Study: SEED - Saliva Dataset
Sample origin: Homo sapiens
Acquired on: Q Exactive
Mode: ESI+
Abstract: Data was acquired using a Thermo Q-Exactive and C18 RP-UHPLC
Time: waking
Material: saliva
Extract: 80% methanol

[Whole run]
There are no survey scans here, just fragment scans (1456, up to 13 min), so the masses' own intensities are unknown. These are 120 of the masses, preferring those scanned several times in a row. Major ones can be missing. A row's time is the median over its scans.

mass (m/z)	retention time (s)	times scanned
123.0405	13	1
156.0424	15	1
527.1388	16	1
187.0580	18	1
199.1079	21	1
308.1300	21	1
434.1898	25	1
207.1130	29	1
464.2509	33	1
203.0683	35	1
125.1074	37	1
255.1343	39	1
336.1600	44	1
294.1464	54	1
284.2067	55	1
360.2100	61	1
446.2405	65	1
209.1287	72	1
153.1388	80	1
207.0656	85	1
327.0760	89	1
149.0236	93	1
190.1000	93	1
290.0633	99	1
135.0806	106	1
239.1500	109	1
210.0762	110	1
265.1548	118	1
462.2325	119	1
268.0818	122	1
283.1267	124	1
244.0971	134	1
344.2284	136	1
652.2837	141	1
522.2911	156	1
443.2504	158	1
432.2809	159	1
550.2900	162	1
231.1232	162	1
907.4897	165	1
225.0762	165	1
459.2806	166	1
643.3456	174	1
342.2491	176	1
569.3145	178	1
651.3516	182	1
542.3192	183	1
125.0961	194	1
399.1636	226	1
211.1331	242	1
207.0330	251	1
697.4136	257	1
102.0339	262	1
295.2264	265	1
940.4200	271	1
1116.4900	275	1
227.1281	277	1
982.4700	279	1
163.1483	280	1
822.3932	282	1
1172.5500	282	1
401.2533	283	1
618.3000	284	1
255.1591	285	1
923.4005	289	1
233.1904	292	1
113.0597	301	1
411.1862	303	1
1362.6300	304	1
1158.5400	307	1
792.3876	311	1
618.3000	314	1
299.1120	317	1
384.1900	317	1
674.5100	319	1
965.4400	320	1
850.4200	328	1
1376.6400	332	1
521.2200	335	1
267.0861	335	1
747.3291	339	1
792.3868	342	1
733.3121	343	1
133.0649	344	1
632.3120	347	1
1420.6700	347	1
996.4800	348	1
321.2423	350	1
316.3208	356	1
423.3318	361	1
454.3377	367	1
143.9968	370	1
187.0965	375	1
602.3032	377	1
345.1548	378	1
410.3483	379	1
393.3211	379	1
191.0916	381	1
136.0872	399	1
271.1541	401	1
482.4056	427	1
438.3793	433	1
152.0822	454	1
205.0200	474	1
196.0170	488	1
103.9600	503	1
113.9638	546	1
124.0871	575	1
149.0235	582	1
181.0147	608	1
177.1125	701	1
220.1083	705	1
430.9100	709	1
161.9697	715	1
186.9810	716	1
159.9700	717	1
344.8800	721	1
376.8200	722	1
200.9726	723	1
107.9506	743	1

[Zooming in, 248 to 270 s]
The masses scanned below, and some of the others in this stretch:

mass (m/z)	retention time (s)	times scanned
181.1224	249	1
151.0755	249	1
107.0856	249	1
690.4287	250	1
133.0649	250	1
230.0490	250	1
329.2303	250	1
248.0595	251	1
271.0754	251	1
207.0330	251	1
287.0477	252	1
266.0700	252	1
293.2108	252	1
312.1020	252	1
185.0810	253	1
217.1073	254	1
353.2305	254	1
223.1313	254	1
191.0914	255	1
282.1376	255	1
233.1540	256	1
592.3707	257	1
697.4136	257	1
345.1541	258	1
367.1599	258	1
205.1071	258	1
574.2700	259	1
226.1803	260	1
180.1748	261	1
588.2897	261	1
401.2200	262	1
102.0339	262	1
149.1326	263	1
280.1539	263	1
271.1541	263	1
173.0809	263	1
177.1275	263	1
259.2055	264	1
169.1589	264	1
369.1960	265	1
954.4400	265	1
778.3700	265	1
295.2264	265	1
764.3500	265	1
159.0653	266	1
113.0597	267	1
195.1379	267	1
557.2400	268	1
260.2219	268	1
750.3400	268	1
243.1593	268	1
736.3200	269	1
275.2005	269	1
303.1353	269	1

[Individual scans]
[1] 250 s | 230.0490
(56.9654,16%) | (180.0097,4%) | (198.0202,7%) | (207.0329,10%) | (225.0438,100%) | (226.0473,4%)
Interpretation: Reads as siloxane background ion. (p = 0.95)

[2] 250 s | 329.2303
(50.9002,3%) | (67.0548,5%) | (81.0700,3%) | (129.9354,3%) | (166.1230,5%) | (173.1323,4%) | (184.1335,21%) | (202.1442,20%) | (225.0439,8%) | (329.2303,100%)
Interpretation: Composition C16H34NaO5+; not identified further. Another ion of the same compound would help confirm this.

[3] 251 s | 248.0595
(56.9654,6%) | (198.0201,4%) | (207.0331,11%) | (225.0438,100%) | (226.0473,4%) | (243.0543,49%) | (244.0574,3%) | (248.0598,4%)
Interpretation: Reads as siloxane background ion. (p = 0.95)

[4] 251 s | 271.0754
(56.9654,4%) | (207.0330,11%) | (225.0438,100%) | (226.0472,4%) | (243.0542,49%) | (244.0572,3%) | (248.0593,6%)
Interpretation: Reads as siloxane background ion. (p = 0.95)

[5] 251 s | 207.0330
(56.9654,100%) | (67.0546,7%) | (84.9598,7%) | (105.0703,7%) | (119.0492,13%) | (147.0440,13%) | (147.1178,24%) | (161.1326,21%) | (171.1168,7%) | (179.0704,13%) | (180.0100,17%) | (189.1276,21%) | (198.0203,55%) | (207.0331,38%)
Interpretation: Probably not a sample metabolite as such: calcium adduct ion, CaC9H11O3+. (p = 0.95)

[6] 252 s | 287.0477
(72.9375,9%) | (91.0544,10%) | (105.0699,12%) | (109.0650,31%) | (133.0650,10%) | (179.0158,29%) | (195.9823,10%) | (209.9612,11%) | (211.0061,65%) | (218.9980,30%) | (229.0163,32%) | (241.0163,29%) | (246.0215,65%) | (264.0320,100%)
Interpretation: Probably not a sample metabolite as such: iron adduct ion, FeC13H15N2O2+. (p = 0.64)

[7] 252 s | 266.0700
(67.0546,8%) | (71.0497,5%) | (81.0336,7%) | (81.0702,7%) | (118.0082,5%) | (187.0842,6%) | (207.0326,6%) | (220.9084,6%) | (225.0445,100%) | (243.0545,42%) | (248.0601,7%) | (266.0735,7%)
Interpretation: Reads as siloxane background ion. (p = 0.95)

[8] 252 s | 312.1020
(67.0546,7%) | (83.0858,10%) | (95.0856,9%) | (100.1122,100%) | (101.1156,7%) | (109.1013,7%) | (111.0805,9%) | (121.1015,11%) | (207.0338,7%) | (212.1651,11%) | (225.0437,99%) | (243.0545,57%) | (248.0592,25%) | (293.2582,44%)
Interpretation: By mass alone: 121.1015 C9H13+, 111.0805 C7H11O+, 109.1013 C8H13+, 100.1122 C6H14N+, 95.0856 C7H11+, 83.0858 C6H11+, 67.0546 C5H7+.

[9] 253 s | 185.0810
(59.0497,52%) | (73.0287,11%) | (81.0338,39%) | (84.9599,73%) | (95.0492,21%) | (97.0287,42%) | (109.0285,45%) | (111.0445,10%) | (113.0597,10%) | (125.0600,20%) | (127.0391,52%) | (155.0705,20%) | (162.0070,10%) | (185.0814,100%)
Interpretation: Composition C9H13O4+; not identified further. (p = 0.99).
Fragment ions: 185.0814 precursor; 155.0705 C8H11O3+; 127.0391 C6H7O3+; 125.0600 C7H9O2+; 113.0597 C6H9O2+; 111.0445 C6H7O2+; 109.0285 C6H5O2+; 97.0287 C5H5O2+; 95.0492 C6H7O+; 81.0338 C5H5O+; 73.0287 C3H5O2+; 59.0497 C3H7O+

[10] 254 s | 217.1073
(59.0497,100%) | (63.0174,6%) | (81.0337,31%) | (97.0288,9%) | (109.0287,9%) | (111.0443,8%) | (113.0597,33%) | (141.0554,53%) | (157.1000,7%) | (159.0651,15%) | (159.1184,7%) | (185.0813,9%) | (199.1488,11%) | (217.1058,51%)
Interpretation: By mass alone: 141.0554 C7H9O3+, 113.0597 C6H9O2+, 111.0443 C6H7O2+, 97.0288 C5H5O2+, 81.0337 C5H5O+, 59.0497 C3H7O+.

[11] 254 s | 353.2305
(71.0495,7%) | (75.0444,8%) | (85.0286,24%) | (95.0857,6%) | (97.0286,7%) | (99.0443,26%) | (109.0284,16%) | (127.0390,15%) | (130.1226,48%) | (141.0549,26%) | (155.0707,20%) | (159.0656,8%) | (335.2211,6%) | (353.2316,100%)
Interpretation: Ion formula probably C18H34NaO5+. Another ion of the same compound would help confirm this. (p = 0.76).
Fragment ions: 353.2316 precursor; 159.0656 C7H11O4+; 155.0707 C8H11O3+; 141.0549 C7H9O3+; 127.0390 C6H7O3+; 109.0284 C6H5O2+; 99.0443 C5H7O2+; 97.0286 C5H5O2+; 95.0857 C7H11+; 85.0286 C4H5O2+; 75.0444 C3H7O2+; 71.0495 C4H7O+

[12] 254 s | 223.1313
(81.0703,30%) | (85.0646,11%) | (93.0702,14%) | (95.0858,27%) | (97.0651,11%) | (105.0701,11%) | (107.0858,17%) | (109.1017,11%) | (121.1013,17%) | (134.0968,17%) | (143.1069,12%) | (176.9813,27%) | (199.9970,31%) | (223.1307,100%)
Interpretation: Reads as inorganic or metal-containing ion. This scan alone may not settle the call. (p = 0.77)

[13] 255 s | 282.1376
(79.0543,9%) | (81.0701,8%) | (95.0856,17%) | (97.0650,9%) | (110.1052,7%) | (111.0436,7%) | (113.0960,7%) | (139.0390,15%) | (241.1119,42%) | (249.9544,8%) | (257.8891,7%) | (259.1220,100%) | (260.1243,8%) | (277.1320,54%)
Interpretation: By mass alone: 113.0960 C7H13O+, 97.0650 C6H9O+, 95.0856 C7H11+, 81.0701 C6H9+, 79.0543 C6H7+.

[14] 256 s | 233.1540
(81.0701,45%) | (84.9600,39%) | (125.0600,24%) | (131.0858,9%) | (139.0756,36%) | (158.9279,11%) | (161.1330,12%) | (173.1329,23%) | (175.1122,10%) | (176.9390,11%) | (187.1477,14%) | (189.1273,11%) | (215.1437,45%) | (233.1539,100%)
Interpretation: Composition C15H21O2+; not identified further. (p = 1.00).
Fragment ions: 233.1539 precursor; 215.1437 C15H19O+; 189.1273 C13H17O+; 187.1477 C14H19+; 175.1122 C12H15O+; 173.1329 C13H17+; 161.1330 C12H17+; 139.0756 C8H11O2+; 131.0858 C10H11+; 125.0600 C7H9O2+; 81.0701 C6H9+
Candidates for C15H20O2 [M+H]+, with the chance of each: C=C1C(=O)OC2CC3(C)CCCC(=C)C3CC12: 0.46; CC(=O)OC1(C)CC2CC1C1C3C=CC(C3)C21: 0.04; none of these: 0.50

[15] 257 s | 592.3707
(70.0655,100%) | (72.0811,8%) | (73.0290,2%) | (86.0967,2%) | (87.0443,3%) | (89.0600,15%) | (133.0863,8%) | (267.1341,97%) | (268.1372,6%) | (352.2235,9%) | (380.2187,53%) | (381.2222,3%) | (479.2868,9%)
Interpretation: Ion formula probably C29H54NO11+. The call may need more than this one scan. Much of the strong signal is not assigned to this ion.

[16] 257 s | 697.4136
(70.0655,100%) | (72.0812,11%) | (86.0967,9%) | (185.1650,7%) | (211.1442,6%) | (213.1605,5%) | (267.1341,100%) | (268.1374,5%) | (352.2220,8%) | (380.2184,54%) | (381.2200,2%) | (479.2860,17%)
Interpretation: By mass alone: 86.0967 C5H12N+, 72.0812 C4H10N+, 70.0655 C4H8N+.

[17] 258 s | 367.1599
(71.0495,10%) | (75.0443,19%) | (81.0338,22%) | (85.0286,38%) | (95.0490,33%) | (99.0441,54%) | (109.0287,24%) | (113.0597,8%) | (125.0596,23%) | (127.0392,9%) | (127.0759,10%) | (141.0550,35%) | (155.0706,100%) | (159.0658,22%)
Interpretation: Ion formula probably C15H27O10+. (p = 0.88).
Fragment ions: 159.0658 C7H11O4+; 155.0706 C8H11O3+; 141.0550 C7H9O3+; 127.0759 C7H11O2+; 127.0392 C6H7O3+; 125.0596 C7H9O2+; 113.0597 C6H9O2+; 109.0287 C6H5O2+; 99.0441 C5H7O2+; 95.0490 C6H7O+; 85.0286 C4H5O2+; 81.0338 C5H5O+; 75.0443 C3H7O2+; 71.0495 C4H7O+

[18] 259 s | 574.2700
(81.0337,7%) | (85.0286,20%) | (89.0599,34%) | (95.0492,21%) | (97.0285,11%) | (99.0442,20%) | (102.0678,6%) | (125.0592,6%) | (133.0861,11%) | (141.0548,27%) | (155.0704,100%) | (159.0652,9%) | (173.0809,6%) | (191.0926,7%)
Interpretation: Ion formula probably C23H44NO15+. (p = 0.51).
Fragment ions: 191.0926 C8H15O5+; 173.0809 C8H13O4+; 159.0652 C7H11O4+; 155.0704 C8H11O3+; 141.0548 C7H9O3+; 133.0861 C6H13O3+; 125.0592 C7H9O2+; 99.0442 C5H7O2+; 97.0285 C5H5O2+; 95.0492 C6H7O+; 89.0599 C4H9O2+; 85.0286 C4H5O2+; 81.0337 C5H5O+

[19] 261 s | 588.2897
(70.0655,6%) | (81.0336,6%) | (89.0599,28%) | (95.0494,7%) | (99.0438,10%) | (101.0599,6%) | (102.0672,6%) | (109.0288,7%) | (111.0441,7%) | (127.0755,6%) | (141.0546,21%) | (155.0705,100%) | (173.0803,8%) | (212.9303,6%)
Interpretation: Ion formula probably C24H46NO15+. (p = 0.67).
Fragment ions: 173.0803 C8H13O4+; 155.0705 C8H11O3+; 141.0546 C7H9O3+; 127.0755 C7H11O2+; 111.0441 C6H7O2+; 109.0288 C6H5O2+; 101.0599 C5H9O2+; 99.0438 C5H7O2+; 95.0494 C6H7O+; 89.0599 C4H9O2+; 81.0336 C5H5O+

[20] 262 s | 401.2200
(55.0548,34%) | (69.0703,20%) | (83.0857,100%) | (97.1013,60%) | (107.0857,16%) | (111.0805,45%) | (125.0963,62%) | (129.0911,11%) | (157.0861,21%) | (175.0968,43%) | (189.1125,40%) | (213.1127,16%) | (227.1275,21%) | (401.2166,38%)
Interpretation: By mass alone: 157.0861 C8H13O3+, 129.0911 C7H13O2+, 125.0963 C8H13O+, 111.0805 C7H11O+, 107.0857 C8H11+, 97.1013 C7H13+, 83.0857 C6H11+, 69.0703 C5H9+, 55.0548 C4H7+. Ranked ion formulas (unconfirmed): C21H29N4O4+, score 0.25.

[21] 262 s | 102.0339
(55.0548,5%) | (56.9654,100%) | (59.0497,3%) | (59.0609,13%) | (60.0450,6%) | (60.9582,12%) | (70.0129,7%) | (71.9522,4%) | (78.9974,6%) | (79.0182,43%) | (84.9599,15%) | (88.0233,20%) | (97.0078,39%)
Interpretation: No annotation.

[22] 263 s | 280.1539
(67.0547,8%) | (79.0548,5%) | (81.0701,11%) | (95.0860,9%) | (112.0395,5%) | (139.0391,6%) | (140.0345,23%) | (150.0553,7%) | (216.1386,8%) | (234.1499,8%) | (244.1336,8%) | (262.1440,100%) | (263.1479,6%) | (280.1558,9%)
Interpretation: Composition C15H22NO4+; not identified further. (p = 1.00).
Fragment ions: 280.1558 precursor; 262.1440 C15H20NO3+; 244.1336 C15H18NO2+; 234.1499 C14H20NO2+; 216.1386 C14H18NO+; 150.0553 C8H8NO2+; 140.0345 C6H6NO3+; 139.0391 C7H7O3+; 112.0395 C5H6NO2+; 95.0860 C7H11+; 81.0701 C6H9+; 79.0548 C6H7+; 67.0547 C5H7+

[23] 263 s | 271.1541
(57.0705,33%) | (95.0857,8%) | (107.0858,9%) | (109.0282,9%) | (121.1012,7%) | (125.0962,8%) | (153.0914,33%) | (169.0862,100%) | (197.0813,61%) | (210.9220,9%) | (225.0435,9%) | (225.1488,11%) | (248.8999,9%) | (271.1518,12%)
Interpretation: Ion C14H23O5+, likely [M+H]+ of C14H22O5; structure open. (p = 0.83).
Fragment ions: 271.1518 precursor; 225.1488 C13H21O3+; 197.0813 C10H13O4+; 169.0862 C9H13O3+; 153.0914 C9H13O2+; 125.0962 C8H13O+; 121.1012 C9H13+; 109.0282 C6H5O2+; 107.0858 C8H11+; 95.0857 C7H11+; 57.0705 C4H9+

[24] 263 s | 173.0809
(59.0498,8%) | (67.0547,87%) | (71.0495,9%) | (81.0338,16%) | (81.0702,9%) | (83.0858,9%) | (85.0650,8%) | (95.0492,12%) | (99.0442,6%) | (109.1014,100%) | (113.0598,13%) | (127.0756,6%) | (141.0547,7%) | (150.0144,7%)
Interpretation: Composition C8H13O4+; not identified further. (p = 1.00).
Fragment ions: 141.0547 C7H9O3+; 127.0756 C7H11O2+; 113.0598 C6H9O2+; 99.0442 C5H7O2+; 95.0492 C6H7O+; 85.0650 C5H9O+; 83.0858 C6H11+; 81.0702 C6H9+; 81.0338 C5H5O+; 71.0495 C4H7O+; 67.0547 C5H7+; 59.0498 C3H7O+

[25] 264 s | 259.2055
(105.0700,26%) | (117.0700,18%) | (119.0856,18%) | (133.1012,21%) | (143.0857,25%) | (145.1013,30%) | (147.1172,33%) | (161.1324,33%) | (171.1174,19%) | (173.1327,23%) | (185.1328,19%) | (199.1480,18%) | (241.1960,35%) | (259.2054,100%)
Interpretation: Composition C18H27O+; not identified further. (p = 1.00).
Fragment ions: 259.2054 precursor; 241.1960 C18H25+; 199.1480 C15H19+; 185.1328 C14H17+; 173.1327 C13H17+; 171.1174 C13H15+; 161.1324 C12H17+; 147.1172 C11H15+; 145.1013 C11H13+; 143.0857 C11H11+; 133.1012 C10H13+; 119.0856 C9H11+; 117.0700 C9H9+; 105.0700 C8H9+

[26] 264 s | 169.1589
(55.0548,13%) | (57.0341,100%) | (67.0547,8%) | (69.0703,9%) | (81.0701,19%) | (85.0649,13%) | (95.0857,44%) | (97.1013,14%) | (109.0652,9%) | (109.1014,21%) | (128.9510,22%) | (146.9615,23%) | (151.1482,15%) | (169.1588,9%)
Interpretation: Composition C11H21O+; not identified further. (p = 1.00).
Fragment ions: 169.1588 precursor; 151.1482 C11H19+; 109.1014 C8H13+; 97.1013 C7H13+; 95.0857 C7H11+; 85.0649 C5H9O+; 81.0701 C6H9+; 69.0703 C5H9+; 67.0547 C5H7+; 57.0341 C3H5O+; 55.0548 C4H7+

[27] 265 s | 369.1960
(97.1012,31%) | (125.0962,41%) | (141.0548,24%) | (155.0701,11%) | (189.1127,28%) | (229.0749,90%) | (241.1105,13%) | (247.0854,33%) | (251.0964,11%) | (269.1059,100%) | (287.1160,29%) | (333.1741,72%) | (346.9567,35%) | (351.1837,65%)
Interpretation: Mass differences fit 2 H2O to 333.1741. By mass alone: 155.0701 C8H11O3+, 141.0548 C7H9O3+, 125.0962 C8H13O+, 97.1012 C7H13+.

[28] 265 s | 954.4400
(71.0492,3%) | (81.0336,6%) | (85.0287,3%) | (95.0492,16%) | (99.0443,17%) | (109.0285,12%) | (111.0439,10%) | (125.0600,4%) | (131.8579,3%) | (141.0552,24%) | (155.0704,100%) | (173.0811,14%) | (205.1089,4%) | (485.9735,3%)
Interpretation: By mass alone: 173.0811 C8H13O4+, 155.0704 C8H11O3+, 141.0552 C7H9O3+, 111.0439 C6H7O2+, 109.0285 C6H5O2+, 99.0443 C5H7O2+, 95.0492 C6H7O+, 81.0336 C5H5O+.

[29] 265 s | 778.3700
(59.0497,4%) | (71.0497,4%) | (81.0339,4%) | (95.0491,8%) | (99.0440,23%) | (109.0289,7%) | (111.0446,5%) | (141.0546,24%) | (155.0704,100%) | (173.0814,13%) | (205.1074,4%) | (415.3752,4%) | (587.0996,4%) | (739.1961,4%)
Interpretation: Ion formula probably C32H60NO20+. (p = 0.66).
Fragment ions: 205.1074 C9H17O5+; 173.0814 C8H13O4+; 155.0704 C8H11O3+; 141.0546 C7H9O3+; 111.0446 C6H7O2+; 109.0289 C6H5O2+; 99.0440 C5H7O2+; 95.0491 C6H7O+

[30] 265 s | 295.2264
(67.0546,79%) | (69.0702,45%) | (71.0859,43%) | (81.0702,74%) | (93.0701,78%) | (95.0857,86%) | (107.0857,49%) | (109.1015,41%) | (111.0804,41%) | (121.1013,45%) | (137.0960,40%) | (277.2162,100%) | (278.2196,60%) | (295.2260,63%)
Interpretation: Ion C18H31O3+, likely [M+H]+ of C18H30O3; structure open. (p = 0.96).
Fragment ions: 295.2260 precursor; 277.2162 C18H29O2+; 137.0960 C9H13O+; 121.1013 C9H13+; 111.0804 C7H11O+; 109.1015 C8H13+; 107.0857 C8H11+; 95.0857 C7H11+; 93.0701 C7H9+; 81.0702 C6H9+; 71.0859 C5H11+; 69.0702 C5H9+; 67.0546 C5H7+

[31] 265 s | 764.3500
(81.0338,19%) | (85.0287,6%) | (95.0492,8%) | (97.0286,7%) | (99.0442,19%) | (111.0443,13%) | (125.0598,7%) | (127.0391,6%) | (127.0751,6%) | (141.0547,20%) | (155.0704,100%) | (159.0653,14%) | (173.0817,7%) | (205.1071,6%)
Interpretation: By mass alone: 155.0704 C8H11O3+, 141.0547 C7H9O3+, 127.0391 C6H7O3+, 125.0598 C7H9O2+, 111.0443 C6H7O2+, 99.0442 C5H7O2+, 97.0286 C5H5O2+, 95.0492 C6H7O+, 85.0287 C4H5O2+, 81.0338 C5H5O+.

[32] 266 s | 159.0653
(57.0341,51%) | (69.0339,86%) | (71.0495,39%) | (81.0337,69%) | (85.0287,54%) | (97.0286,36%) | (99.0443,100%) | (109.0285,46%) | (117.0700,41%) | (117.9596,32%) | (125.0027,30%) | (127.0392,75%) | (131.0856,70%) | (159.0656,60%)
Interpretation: Ion C7H11O4+, likely [M+H]+ of C7H10O4; structure open. (p = 0.74).
Fragment ions: 159.0656 precursor; 127.0392 C6H7O3+; 109.0285 C6H5O2+; 99.0443 C5H7O2+; 97.0286 C5H5O2+; 85.0287 C4H5O2+; 81.0337 C5H5O+; 71.0495 C4H7O+; 69.0339 C4H5O+; 57.0341 C3H5O+

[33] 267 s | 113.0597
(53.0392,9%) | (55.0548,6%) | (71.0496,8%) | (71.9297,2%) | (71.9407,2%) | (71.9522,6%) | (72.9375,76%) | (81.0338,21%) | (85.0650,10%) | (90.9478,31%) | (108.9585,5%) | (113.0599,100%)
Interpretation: Ion C6H9O2+, likely [M+H]+ of C6H8O2; structure open.

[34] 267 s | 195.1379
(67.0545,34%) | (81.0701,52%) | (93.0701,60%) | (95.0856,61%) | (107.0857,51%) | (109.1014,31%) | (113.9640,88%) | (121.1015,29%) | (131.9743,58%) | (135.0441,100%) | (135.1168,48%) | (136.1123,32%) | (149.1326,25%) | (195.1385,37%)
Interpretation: Composition C12H19O2+; not identified further. (p = 1.00).
Fragment ions: 195.1385 precursor; 149.1326 C11H17+; 135.1168 C10H15+; 121.1015 C9H13+; 109.1014 C8H13+; 107.0857 C8H11+; 95.0856 C7H11+; 93.0701 C7H9+; 81.0701 C6H9+; 67.0545 C5H7+

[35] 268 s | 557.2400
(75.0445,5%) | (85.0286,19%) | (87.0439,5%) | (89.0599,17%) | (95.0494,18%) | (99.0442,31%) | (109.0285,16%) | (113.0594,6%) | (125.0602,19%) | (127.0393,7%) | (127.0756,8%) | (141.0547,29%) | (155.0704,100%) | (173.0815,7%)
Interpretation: By mass alone: 155.0704 C8H11O3+, 141.0547 C7H9O3+, 127.0756 C7H11O2+, 127.0393 C6H7O3+, 125.0602 C7H9O2+, 109.0285 C6H5O2+, 99.0442 C5H7O2+, 95.0494 C6H7O+, 89.0599 C4H9O2+, 87.0439 C4H7O2+, 85.0286 C4H5O2+, 75.0445 C3H7O2+. Ranked ion formulas (unconfirmed): C30H37O10+, score 0.22.

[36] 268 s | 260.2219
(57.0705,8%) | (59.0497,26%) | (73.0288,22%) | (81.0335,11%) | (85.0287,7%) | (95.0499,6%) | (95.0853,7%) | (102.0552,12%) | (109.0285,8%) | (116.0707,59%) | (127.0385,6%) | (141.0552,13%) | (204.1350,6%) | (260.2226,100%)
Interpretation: [M+H]+ of C14H29NO3; a weak lead is CCCCCCCCCCNC(C(=O)O)C(C)O or something close to it. This scan alone may not settle the call. (p = 0.56).
Fragment ions: 260.2226 precursor; 116.0707 C5H10NO2+; 102.0552 C4H8NO2+; 95.0853 C7H11+; 95.0499 C6H7O+; 85.0287 C4H5O2+; 81.0335 C5H5O+; 73.0288 C3H5O2+; 59.0497 C3H7O+; 57.0705 C4H9+

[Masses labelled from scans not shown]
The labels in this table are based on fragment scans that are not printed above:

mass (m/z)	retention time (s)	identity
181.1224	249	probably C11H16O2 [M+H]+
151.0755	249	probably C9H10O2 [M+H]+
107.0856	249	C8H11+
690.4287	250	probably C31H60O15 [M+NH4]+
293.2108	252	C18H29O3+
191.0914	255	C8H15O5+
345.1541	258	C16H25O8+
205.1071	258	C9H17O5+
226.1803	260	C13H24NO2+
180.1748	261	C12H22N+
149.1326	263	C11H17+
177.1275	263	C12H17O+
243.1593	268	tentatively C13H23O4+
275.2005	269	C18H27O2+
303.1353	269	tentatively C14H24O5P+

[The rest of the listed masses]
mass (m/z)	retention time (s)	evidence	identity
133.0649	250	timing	probably [M+H-H2O]+ of the molecule that gives 151.0755 (C9H10O2)
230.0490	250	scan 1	probably a siloxane background ion
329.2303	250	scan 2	probably C16H34NaO5+
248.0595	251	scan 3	probably a siloxane background ion
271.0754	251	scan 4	probably a siloxane background ion
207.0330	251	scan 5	probably a calcium adduct ion
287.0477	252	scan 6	probably an iron adduct ion
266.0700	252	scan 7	probably a siloxane background ion
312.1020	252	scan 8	not assigned
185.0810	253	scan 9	C9H13O4+
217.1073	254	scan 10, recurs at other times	not assigned (perhaps background, or a peak's tail)
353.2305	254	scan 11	tentatively C18H34NaO5+
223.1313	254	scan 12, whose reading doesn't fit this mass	not assigned
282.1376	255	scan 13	not assigned
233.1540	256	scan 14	C15H21O2+
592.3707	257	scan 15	tentatively C29H54NO11+ (the spectrum may be mixed)
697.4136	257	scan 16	not assigned
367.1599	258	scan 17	tentatively C15H27O10+
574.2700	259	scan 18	tentatively C23H44NO15+
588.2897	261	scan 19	tentatively C24H46NO15+
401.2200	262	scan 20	not assigned
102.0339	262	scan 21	not assigned
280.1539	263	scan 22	C15H22NO4+
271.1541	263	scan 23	probably C14H22O5 [M+H]+
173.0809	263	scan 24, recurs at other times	C8H13O4+ (perhaps background, or a peak's tail)
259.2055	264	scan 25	C18H27O+
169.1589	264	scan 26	C11H21O+
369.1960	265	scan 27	not assigned
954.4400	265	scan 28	not assigned
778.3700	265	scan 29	tentatively C32H60NO20+
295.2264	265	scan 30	probably C18H30O3 [M+H]+
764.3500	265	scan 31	not assigned
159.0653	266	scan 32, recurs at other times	probably C7H10O4 [M+H]+ (perhaps background, or a peak's tail)
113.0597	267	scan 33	probably C6H8O2 [M+H]+
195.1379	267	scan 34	C12H19O2+
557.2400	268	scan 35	not assigned
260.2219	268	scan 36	tentatively CCCCCCCCCCNC(C(=O)O)C(C)O or an isomer, C14H29NO3 [M+H]+
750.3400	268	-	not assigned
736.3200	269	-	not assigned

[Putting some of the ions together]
- At 249 s, 2 masses probably come from one molecule, C9H10O2: 151.0755 [M+H]+ and 133.0649 [M+H-H2O]+.